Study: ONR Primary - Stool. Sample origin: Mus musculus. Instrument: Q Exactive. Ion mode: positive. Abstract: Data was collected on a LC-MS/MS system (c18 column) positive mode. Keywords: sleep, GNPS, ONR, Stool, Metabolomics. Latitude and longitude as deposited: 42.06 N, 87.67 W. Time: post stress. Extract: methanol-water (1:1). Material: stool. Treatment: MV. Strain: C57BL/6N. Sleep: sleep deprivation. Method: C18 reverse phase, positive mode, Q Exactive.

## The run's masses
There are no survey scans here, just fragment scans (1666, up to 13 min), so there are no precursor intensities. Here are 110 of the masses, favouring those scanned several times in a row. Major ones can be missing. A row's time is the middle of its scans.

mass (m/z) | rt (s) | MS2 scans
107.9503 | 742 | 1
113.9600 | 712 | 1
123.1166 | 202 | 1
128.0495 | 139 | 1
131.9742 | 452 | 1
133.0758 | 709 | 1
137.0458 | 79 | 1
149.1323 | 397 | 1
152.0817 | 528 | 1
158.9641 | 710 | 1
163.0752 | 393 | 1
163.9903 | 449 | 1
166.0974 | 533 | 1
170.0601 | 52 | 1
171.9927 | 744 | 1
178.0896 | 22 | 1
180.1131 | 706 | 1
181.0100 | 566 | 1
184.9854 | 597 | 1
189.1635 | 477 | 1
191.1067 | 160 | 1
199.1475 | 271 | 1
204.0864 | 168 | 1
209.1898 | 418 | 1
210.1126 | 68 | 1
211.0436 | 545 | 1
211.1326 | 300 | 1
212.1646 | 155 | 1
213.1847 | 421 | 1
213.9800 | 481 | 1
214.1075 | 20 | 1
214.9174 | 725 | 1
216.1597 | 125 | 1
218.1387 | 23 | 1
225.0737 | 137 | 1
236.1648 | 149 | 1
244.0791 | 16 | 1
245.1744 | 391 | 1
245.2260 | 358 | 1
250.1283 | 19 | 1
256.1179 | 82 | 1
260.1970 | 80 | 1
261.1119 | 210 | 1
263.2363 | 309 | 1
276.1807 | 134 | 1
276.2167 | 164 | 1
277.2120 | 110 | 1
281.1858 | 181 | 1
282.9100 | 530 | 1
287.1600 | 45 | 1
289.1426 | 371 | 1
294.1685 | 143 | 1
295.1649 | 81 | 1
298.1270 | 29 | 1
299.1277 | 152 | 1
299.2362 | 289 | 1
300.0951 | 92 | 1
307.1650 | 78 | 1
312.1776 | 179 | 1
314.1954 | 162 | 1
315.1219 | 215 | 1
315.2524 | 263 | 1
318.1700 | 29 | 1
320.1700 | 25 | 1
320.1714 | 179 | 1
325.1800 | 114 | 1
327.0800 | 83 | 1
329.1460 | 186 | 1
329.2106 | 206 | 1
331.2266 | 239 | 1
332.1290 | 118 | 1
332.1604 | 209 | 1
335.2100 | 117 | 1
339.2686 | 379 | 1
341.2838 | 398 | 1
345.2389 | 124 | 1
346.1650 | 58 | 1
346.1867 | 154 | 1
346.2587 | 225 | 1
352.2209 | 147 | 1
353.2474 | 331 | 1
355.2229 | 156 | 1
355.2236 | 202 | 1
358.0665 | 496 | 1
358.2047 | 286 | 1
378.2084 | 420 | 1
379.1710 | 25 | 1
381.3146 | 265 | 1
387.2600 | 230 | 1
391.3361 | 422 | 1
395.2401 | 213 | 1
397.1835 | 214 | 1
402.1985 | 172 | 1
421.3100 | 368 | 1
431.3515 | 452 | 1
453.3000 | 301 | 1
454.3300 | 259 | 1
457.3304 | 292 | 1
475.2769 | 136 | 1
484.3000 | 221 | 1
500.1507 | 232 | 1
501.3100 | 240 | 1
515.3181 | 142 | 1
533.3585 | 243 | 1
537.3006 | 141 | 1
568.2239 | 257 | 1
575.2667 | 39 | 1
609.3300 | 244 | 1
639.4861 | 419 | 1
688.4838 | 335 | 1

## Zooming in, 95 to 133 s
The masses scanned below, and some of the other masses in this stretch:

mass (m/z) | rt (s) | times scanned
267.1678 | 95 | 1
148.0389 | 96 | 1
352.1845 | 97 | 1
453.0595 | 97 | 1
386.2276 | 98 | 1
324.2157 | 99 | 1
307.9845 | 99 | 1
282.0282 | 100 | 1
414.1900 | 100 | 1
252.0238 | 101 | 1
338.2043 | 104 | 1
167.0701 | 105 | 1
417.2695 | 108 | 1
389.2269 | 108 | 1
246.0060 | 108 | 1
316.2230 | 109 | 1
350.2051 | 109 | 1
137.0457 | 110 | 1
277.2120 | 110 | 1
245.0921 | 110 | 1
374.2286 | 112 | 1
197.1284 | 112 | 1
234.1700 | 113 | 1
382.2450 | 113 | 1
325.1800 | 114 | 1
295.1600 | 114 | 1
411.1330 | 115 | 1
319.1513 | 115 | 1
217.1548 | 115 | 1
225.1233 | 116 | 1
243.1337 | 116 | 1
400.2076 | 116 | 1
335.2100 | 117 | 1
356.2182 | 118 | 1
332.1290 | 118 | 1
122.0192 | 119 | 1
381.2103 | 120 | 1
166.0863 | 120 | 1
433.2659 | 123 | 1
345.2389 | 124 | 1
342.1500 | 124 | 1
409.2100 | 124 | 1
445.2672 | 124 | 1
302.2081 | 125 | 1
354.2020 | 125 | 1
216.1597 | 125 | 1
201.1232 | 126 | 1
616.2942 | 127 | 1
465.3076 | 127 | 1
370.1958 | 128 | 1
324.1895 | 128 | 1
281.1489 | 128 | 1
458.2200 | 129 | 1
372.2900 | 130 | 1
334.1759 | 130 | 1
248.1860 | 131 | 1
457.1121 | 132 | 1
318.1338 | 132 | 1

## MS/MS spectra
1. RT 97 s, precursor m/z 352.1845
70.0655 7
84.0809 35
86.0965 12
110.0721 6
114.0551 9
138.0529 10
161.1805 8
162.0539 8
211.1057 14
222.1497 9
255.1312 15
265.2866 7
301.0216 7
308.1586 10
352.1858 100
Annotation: Low-mass fragments fit 114.0551 C5H8NO2+, 86.0965 C5H12N+, 84.0809 C5H10N+, 70.0655 C4H8N+. Possible markers: 86.0965 (leucine or isoleucine immonium), 84.0809 (lysine or pipecolate immonium), 70.0655 (proline immonium). No confident formula. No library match.

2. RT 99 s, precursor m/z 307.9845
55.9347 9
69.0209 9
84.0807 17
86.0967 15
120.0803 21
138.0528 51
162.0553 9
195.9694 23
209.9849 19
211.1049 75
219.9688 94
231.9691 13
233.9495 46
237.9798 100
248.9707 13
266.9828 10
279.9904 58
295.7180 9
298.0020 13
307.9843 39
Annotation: Likely inorganic or metal-containing ion.

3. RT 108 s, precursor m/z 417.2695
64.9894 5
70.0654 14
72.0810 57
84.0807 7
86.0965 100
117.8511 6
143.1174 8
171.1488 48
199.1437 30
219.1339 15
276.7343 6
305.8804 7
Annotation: Likely formula C19H36N4O6 ([M+H]+, ion C19H37N4O6+).
Possible structures for C19H36N4O6 [M+H]+ (probability):
CCC(C)C(NC(=O)C(NC(=O)C(N)C(C)C)C(C)C)C(=O)NC(CO)C(=O)O (in silico), p=0.08
CC(C)CC(NC(=O)C(NC(=O)C(N)C(C)C)C(C)C)C(=O)NC(CO)C(=O)O (in silico), p=0.03
none of these, p=0.89
Peak assignments:
219.1339 C9H19N2O4+
199.1437 C10H19N2O2+
171.1488 C9H19N2O+
143.1174 C7H15N2O+
86.0965 C5H12N+
84.0807 C5H10N+
72.0810 C4H10N+
70.0654 C4H8N+

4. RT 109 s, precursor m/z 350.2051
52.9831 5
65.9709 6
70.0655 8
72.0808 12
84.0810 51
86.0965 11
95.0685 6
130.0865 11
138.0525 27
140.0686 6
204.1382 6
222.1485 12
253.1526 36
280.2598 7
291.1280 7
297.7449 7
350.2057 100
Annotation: Likely formula C16H29N3O4 ([M+Na]+, ion C16H29N3NaO4+).
Peak assignments:
350.2057 C16H29N3NaO4+ precursor
253.1526 C11H22N2NaO3+ loss of C5H7NO
222.1485 C13H20NO2+
204.1382 C13H18NO+
140.0686 C5H11NNaO2+
138.0525 C5H9NNaO2+
130.0865 C6H12NO2+
86.0965 C5H12N+
84.0810 C5H10N+
72.0808 C4H10N+
70.0655 C4H8N+

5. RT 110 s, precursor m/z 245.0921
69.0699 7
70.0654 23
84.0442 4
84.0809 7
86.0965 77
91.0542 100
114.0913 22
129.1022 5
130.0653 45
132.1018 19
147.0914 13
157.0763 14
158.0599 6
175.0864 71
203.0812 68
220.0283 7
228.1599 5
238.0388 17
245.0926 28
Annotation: Ion formula C13H13N2O3+; adduct and structure open.
Peak assignments:
245.0926 C13H13N2O3+ precursor
203.0812 C11H11N2O2+ loss of C2H2O
175.0864 C10H11N2O+ loss of C3H2O2
158.0599 C10H8NO+ loss of C3H5NO2
157.0763 C10H9N2+ loss of C3H4O3
147.0914 C9H11N2+ loss of C4H2O3
130.0653 C9H8N+
91.0542 C7H7+
84.0442 C4H6NO+
70.0654 C4H8N+
69.0699 C5H9+

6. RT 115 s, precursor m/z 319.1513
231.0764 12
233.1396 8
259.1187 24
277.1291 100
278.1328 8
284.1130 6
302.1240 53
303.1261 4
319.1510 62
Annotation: Ion formula probably C14H19N6O3+.
Peak assignments:
319.1510 C14H19N6O3+ precursor
302.1240 C14H16N5O3+ loss of NH3
284.1130 C14H14N5O2+ loss of H2O + NH3
277.1291 C13H17N4O3+ loss of CH2N2
259.1187 C13H15N4O2+ loss of CH4N2O
233.1396 C12H17N4O+ loss of C2H2N2O2
231.0764 C12H11N2O3+ loss of C2H8N4

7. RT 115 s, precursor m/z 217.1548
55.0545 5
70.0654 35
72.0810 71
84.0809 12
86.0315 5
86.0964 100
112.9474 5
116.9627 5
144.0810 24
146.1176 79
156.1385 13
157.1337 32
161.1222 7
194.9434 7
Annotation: Likely formula C10H20N2O3 ([M+H]+, ion C10H21N2O3+).
Peak assignments:
157.1337 C8H17N2O+ loss of C2H4O2
156.1385 C9H18NO+ loss of CH3NO2
146.1176 C7H16NO2+ loss of C3H5NO
86.0964 C5H12N+
84.0809 C5H10N+
72.0810 C4H10N+
70.0654 C4H8N+
55.0545 C4H7+

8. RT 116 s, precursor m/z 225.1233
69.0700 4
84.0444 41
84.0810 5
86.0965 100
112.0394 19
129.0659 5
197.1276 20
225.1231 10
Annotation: Ion formula C11H17N2O3+; adduct and structure open.
Peak assignments:
225.1231 C11H17N2O3+ precursor
197.1276 C10H17N2O2+ loss of CO
129.0659 C5H9N2O2+ loss of C6H8O
112.0394 C5H6NO2+
86.0965 C5H12N+
84.0810 C5H10N+
84.0444 C4H6NO+
69.0700 C5H9+

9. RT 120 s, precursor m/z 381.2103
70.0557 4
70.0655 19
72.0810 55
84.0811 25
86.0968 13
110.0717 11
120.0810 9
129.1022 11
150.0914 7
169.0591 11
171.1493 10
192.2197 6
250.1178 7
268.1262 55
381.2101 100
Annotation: Likely formula C16H30N4O5 ([M+Na]+, ion C16H30N4NaO5+).
Peak assignments:
381.2101 C16H30N4NaO5+ precursor
268.1262 C10H19N3NaO4+
171.1493 C9H19N2O+
169.0591 C5H10N2NaO3+
150.0914 C9H12NO+
129.1022 C6H13N2O+
120.0810 C8H10N+
110.0717 C5H8N3+
86.0968 C5H12N+
84.0811 C5H10N+
72.0810 C4H10N+
70.0655 C4H8N+

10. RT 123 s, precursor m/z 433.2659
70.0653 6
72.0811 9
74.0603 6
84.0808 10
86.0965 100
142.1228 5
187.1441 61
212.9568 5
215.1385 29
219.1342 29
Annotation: Likely formula C19H36N4O7 ([M+H]+, ion C19H37N4O7+). Class: Polypeptides.
Peak assignments:
219.1342 C9H19N2O4+
215.1385 C10H19N2O3+
187.1441 C9H19N2O2+
142.1228 C8H16NO+
86.0965 C5H12N+
84.0808 C5H10N+
74.0603 C3H8NO+
72.0811 C4H10N+
70.0653 C4H8N+

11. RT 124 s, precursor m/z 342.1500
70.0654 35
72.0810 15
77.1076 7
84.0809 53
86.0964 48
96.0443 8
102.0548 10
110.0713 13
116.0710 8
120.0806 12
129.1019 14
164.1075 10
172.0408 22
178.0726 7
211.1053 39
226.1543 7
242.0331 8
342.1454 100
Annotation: Low-mass fragments fit 164.1075 C10H14NO+, 120.0806 C8H10N+, 116.0710 C5H10NO2+, 110.0713 C5H8N3+, 102.0548 C4H8NO2+, 96.0443 C5H6NO+, 86.0964 C5H12N+, 84.0809 C5H10N+, 72.0810 C4H10N+, 70.0654 C4H8N+. Possible markers: 120.0806 (phenylalanine immonium), 110.0713 (histidine immonium), 86.0964 (leucine or isoleucine immonium). Tentative formulas, best first: C11H24N3O9+, score 0.22. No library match.

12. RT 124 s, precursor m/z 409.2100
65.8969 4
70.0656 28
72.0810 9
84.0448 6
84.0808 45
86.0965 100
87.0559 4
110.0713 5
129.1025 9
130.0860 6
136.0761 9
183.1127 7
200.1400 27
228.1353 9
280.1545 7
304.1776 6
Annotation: Low-mass fragments fit 136.0761 C8H10NO+, 130.0860 C6H12NO2+, 129.1025 C6H13N2O+, 110.0713 C5H8N3+, 86.0965 C5H12N+, 84.0808 C5H10N+, 84.0448 C4H6NO+, 72.0810 C4H10N+, 70.0656 C4H8N+. Possible markers: 86.0965 (leucine or isoleucine immonium), 84.0808 (lysine or pipecolate immonium), 70.0656 (proline immonium). Tentative formulas, best first: C24H29N2O4+, score 0.11. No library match.

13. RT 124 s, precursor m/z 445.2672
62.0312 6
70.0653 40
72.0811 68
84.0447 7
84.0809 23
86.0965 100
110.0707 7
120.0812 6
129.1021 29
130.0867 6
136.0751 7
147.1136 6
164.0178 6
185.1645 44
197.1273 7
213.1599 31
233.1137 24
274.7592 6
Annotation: Likely formula C20H36N4O7 ([M+H]+, ion C20H37N4O7+).
Possible structures for C20H36N4O7 [M+H]+ (probability):
CC(C)CC(N)C(=O)NC(C(=O)NC(C(=O)NC(CC(=O)O)C(=O)O)C(C)C)C(C)C (in silico), p=0.09
CC(C)CC(NC(=O)C(N)C(C)C)C(=O)NC(C(=O)NC(CC(=O)O)C(=O)O)C(C)C (in silico), p=0.04
none of these, p=0.87
Peak assignments:
233.1137 C9H17N2O5+
213.1599 C11H21N2O2+
185.1645 C10H21N2O+
147.1136 C6H15N2O2+
136.0751 C8H10NO+
130.0867 C6H12NO2+
129.1021 C6H13N2O+
120.0812 C8H10N+
110.0707 C5H8N3+
86.0965 C5H12N+
84.0809 C5H10N+
84.0447 C4H6NO+
72.0811 C4H10N+
70.0653 C4H8N+

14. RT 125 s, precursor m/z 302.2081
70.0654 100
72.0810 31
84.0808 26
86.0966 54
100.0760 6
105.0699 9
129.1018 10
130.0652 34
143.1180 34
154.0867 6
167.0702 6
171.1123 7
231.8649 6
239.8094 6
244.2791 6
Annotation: Likely formula C14H27N3O4 ([M+H]+, ion C14H28N3O4+).
Peak assignments:
171.1123 C8H15N2O2+
154.0867 C8H12NO2+
143.1180 C7H15N2O+
130.0652 C9H8N+
129.1018 C6H13N2O+
105.0699 C8H9+
100.0760 C5H10NO+
86.0966 C5H12N+
84.0808 C5H10N+
72.0810 C4H10N+
70.0654 C4H8N+

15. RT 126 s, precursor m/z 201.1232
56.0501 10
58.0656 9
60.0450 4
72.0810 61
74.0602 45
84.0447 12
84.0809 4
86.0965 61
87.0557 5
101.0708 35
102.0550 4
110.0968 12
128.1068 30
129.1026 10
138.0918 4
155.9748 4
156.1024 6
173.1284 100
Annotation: Ion formula C9H17N2O3+; adduct and structure open. Class: Carboxylic acids and derivatives. May be an in-source fragment.
Peak assignments:
173.1284 C8H17N2O2+ loss of CO
156.1024 C8H14NO2+ loss of CH3NO
138.0918 C8H12NO+ loss of CH5NO2
129.1026 C6H13N2O+ loss of C3H4O2
128.1068 C7H14NO+ loss of C2H3NO2
110.0968 C7H12N+ loss of C2H5NO3
102.0550 C4H8NO2+ loss of C5H9NO
101.0708 C4H9N2O+
87.0557 C3H7N2O+
86.0965 C5H12N+
84.0809 C5H10N+
84.0447 C4H6NO+
74.0602 C3H8NO+
72.0810 C4H10N+
60.0450 C2H6NO+
58.0656 C3H8N+
56.0501 C3H6N+

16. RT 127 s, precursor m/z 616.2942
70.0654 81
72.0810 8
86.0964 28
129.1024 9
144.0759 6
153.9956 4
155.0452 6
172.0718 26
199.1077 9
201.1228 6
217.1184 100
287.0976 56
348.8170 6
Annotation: Likely formula C25H41N7O11 ([M+H]+, ion C25H42N7O11+).
Peak assignments:
217.1184 C9H17N2O4+
201.1228 C9H17N2O3+
199.1077 C9H15N2O3+
172.0718 C6H10N3O3+
155.0452 C6H7N2O3+
144.0759 C5H10N3O2+
129.1024 C6H13N2O+
86.0964 C5H12N+
72.0810 C4H10N+
70.0654 C4H8N+

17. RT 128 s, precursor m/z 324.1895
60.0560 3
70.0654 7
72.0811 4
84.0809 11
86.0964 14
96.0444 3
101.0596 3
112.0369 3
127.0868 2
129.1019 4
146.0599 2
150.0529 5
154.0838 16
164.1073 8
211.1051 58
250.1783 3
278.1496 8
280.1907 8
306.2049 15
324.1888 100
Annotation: Elutes with scan 14, and together they fit one molecule, C14H27N3O4, as [M+H]+ there and [M+Na]+ here. That would make the ion C14H27N3NaO4+.
Peak assignments:
324.1888 C14H27N3NaO4+ precursor
250.1783 C13H25NNaO2+ loss of CH2N2O2
211.1051 C8H16N2NaO3+
164.1073 C10H14NO+
154.0838 C6H13NNaO2+
150.0529 C6H9NNaO2+
146.0599 C9H8NO+
129.1019 C6H13N2O+
127.0868 C6H11N2O+
112.0369 C3H7NNaO2+
101.0596 C5H9O2+
96.0444 C5H6NO+
86.0964 C5H12N+
84.0809 C5H10N+
72.0811 C4H10N+
70.0654 C4H8N+

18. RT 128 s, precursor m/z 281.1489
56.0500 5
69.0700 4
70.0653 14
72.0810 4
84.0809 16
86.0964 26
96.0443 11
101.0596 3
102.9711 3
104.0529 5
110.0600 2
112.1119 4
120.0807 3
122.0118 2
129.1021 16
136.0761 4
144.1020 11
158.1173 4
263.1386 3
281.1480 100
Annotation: Ion formula probably C14H21N2O4+.
Peak assignments:
281.1480 C14H21N2O4+ precursor
263.1386 C14H19N2O3+ loss of H2O
158.1173 C8H16NO2+
144.1020 C7H14NO2+
136.0761 C8H10NO+
129.1021 C6H13N2O+
120.0807 C8H10N+
112.1119 C7H14N+
110.0600 C6H8NO+
101.0596 C5H9O2+
96.0443 C5H6NO+
86.0964 C5H12N+
84.0809 C5H10N+
72.0810 C4H10N+
70.0653 C4H8N+
69.0700 C5H9+
56.0500 C3H6N+

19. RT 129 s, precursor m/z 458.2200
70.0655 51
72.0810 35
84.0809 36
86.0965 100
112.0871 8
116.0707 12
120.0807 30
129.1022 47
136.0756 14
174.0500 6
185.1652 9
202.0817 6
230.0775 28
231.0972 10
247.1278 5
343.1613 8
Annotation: Low-mass fragments fit 136.0756 C8H10NO+, 129.1022 C6H13N2O+, 120.0807 C8H10N+, 116.0707 C5H10NO2+, 86.0965 C5H12N+, 84.0809 C5H10N+, 72.0810 C4H10N+, 70.0655 C4H8N+. Possible markers: 120.0807 (phenylalanine immonium), 86.0965 (leucine or isoleucine immonium), 84.0809 (lysine or pipecolate immonium). No confident formula. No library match.

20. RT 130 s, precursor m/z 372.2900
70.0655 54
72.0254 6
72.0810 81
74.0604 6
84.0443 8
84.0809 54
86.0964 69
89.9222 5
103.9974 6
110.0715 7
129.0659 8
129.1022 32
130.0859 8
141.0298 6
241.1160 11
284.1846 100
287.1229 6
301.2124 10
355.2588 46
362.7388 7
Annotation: Low-mass fragments fit 141.0298 C5H5N2O3+, 129.1022 C6H13N2O+, 129.0659 C5H9N2O2+, 86.0964 C5H12N+, 84.0809 C5H10N+, 84.0443 C4H6NO+, 74.0604 C3H8NO+, 72.0810 C4H10N+, 70.0655 C4H8N+. Possible markers: 86.0964 (leucine or isoleucine immonium), 84.0809 (lysine or pipecolate immonium), 70.0655 (proline immonium). No confident formula. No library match.

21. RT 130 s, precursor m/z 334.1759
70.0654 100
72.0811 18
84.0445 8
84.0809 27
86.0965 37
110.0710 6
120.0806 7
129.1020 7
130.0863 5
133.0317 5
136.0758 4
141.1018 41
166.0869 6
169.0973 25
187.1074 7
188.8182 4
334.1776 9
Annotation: Likely formula C17H23N3O4 ([M+H]+, ion C17H24N3O4+).
Possible structures for C17H23N3O4 [M+H]+ (probability):
Pro-Ala-Phe, CC(NC(=O)C1CCCN1)C(=O)NC(Cc1ccccc1)C(=O)O, p=0.45
Ala-Pro-Phe, CC(N)C(=O)N1CCCC1C(=O)NC(Cc1ccccc1)C(=O)O, p=0.11
Ala-Phe-Pro, CC(N)C(=O)NC(Cc1ccccc1)C(=O)N1CCCC1C(=O)O, p=0.03
none of these, p=0.41
Peak assignments:
334.1776 C17H24N3O4+ precursor
187.1074 C8H15N2O3+
169.0973 C8H13N2O2+
166.0869 C9H12NO2+
141.1018 C7H13N2O+
136.0758 C8H10NO+
130.0863 C6H12NO2+
129.1020 C6H13N2O+
120.0806 C8H10N+
110.0710 C5H8N3+
86.0965 C5H12N+
84.0809 C5H10N+
84.0445 C4H6NO+
72.0811 C4H10N+
70.0654 C4H8N+

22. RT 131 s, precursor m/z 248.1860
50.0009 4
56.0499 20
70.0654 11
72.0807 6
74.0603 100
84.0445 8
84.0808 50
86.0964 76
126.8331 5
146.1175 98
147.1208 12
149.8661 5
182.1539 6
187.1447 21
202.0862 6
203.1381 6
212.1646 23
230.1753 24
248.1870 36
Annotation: Ion formula C12H26NO4+; adduct and structure open.
Peak assignments:
248.1870 C12H26NO4+ precursor
230.1753 C12H24NO3+ loss of H2O
212.1646 C12H22NO2+ loss of 2 H2O
182.1539 C11H20NO+
146.1175 C7H16NO2+
86.0964 C5H12N+
84.0808 C5H10N+
84.0445 C4H6NO+
74.0603 C3H8NO+
72.0807 C4H10N+
70.0654 C4H8N+
56.0499 C3H6N+

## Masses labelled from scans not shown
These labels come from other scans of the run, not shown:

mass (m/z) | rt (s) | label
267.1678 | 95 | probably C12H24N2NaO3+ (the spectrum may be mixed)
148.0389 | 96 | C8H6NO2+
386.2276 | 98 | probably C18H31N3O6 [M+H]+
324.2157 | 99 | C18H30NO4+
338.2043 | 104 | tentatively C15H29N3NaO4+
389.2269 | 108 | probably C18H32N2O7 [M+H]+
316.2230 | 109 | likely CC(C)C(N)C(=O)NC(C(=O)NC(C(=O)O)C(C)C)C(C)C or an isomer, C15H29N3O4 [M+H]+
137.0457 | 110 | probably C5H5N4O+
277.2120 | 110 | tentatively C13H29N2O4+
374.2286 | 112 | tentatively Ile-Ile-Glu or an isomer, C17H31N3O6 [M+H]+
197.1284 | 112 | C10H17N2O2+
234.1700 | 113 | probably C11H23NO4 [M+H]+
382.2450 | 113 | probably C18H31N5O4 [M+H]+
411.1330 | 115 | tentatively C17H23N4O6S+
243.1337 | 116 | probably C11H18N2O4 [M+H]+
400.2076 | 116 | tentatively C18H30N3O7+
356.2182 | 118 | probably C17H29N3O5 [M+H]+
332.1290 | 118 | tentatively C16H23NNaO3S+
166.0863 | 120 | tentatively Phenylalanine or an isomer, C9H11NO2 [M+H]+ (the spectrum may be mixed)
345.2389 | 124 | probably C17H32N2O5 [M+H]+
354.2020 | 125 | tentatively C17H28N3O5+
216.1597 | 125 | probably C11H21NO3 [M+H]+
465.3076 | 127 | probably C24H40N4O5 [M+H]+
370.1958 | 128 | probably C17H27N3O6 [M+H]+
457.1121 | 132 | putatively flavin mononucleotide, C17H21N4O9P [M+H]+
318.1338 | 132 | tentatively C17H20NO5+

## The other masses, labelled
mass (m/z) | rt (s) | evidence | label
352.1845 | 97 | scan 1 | unknown
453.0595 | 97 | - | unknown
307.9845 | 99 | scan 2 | probably an inorganic or metal-containing ion
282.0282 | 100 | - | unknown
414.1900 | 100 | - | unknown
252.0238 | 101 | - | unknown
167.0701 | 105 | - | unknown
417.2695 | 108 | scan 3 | probably C19H36N4O6 [M+H]+
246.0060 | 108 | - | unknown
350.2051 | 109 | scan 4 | probably C16H29N3O4 [M+Na]+
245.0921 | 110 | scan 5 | C13H13N2O3+
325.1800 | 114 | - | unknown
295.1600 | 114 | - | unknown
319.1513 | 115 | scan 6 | tentatively C14H19N6O3+
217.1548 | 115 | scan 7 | probably C10H20N2O3 [M+H]+
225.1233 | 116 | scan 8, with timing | probably [M+H-H2O]+ of the molecule that gives 243.1337 (C11H18N2O4)
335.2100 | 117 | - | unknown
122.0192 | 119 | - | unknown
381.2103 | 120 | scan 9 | probably C16H30N4O5 [M+Na]+
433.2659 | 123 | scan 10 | probably C19H36N4O7 [M+H]+
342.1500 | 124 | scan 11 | unknown
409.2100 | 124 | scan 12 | unknown
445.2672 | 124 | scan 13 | probably C20H36N4O7 [M+H]+
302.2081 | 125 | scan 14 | probably C14H27N3O4 [M+H]+
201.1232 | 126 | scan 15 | C9H17N2O3+
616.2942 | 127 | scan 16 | probably C25H41N7O11 [M+H]+
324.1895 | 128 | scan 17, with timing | probably [M+Na]+ of the molecule that gives 302.2081 (C14H27N3O4)
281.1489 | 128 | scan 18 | tentatively C14H21N2O4+
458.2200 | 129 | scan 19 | unknown
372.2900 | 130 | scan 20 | unknown
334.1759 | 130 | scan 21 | probably C17H23N3O4 [M+H]+
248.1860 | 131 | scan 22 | C12H26NO4+

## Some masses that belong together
- At 116 s, 2 masses probably come from one molecule, C11H18N2O4: 243.1337 [M+H]+ and 225.1233 [M+H-H2O]+.
- At 125 s, 2 masses probably come from one molecule, C14H27N3O4: 302.2081 [M+H]+ and 324.1895 [M+Na]+.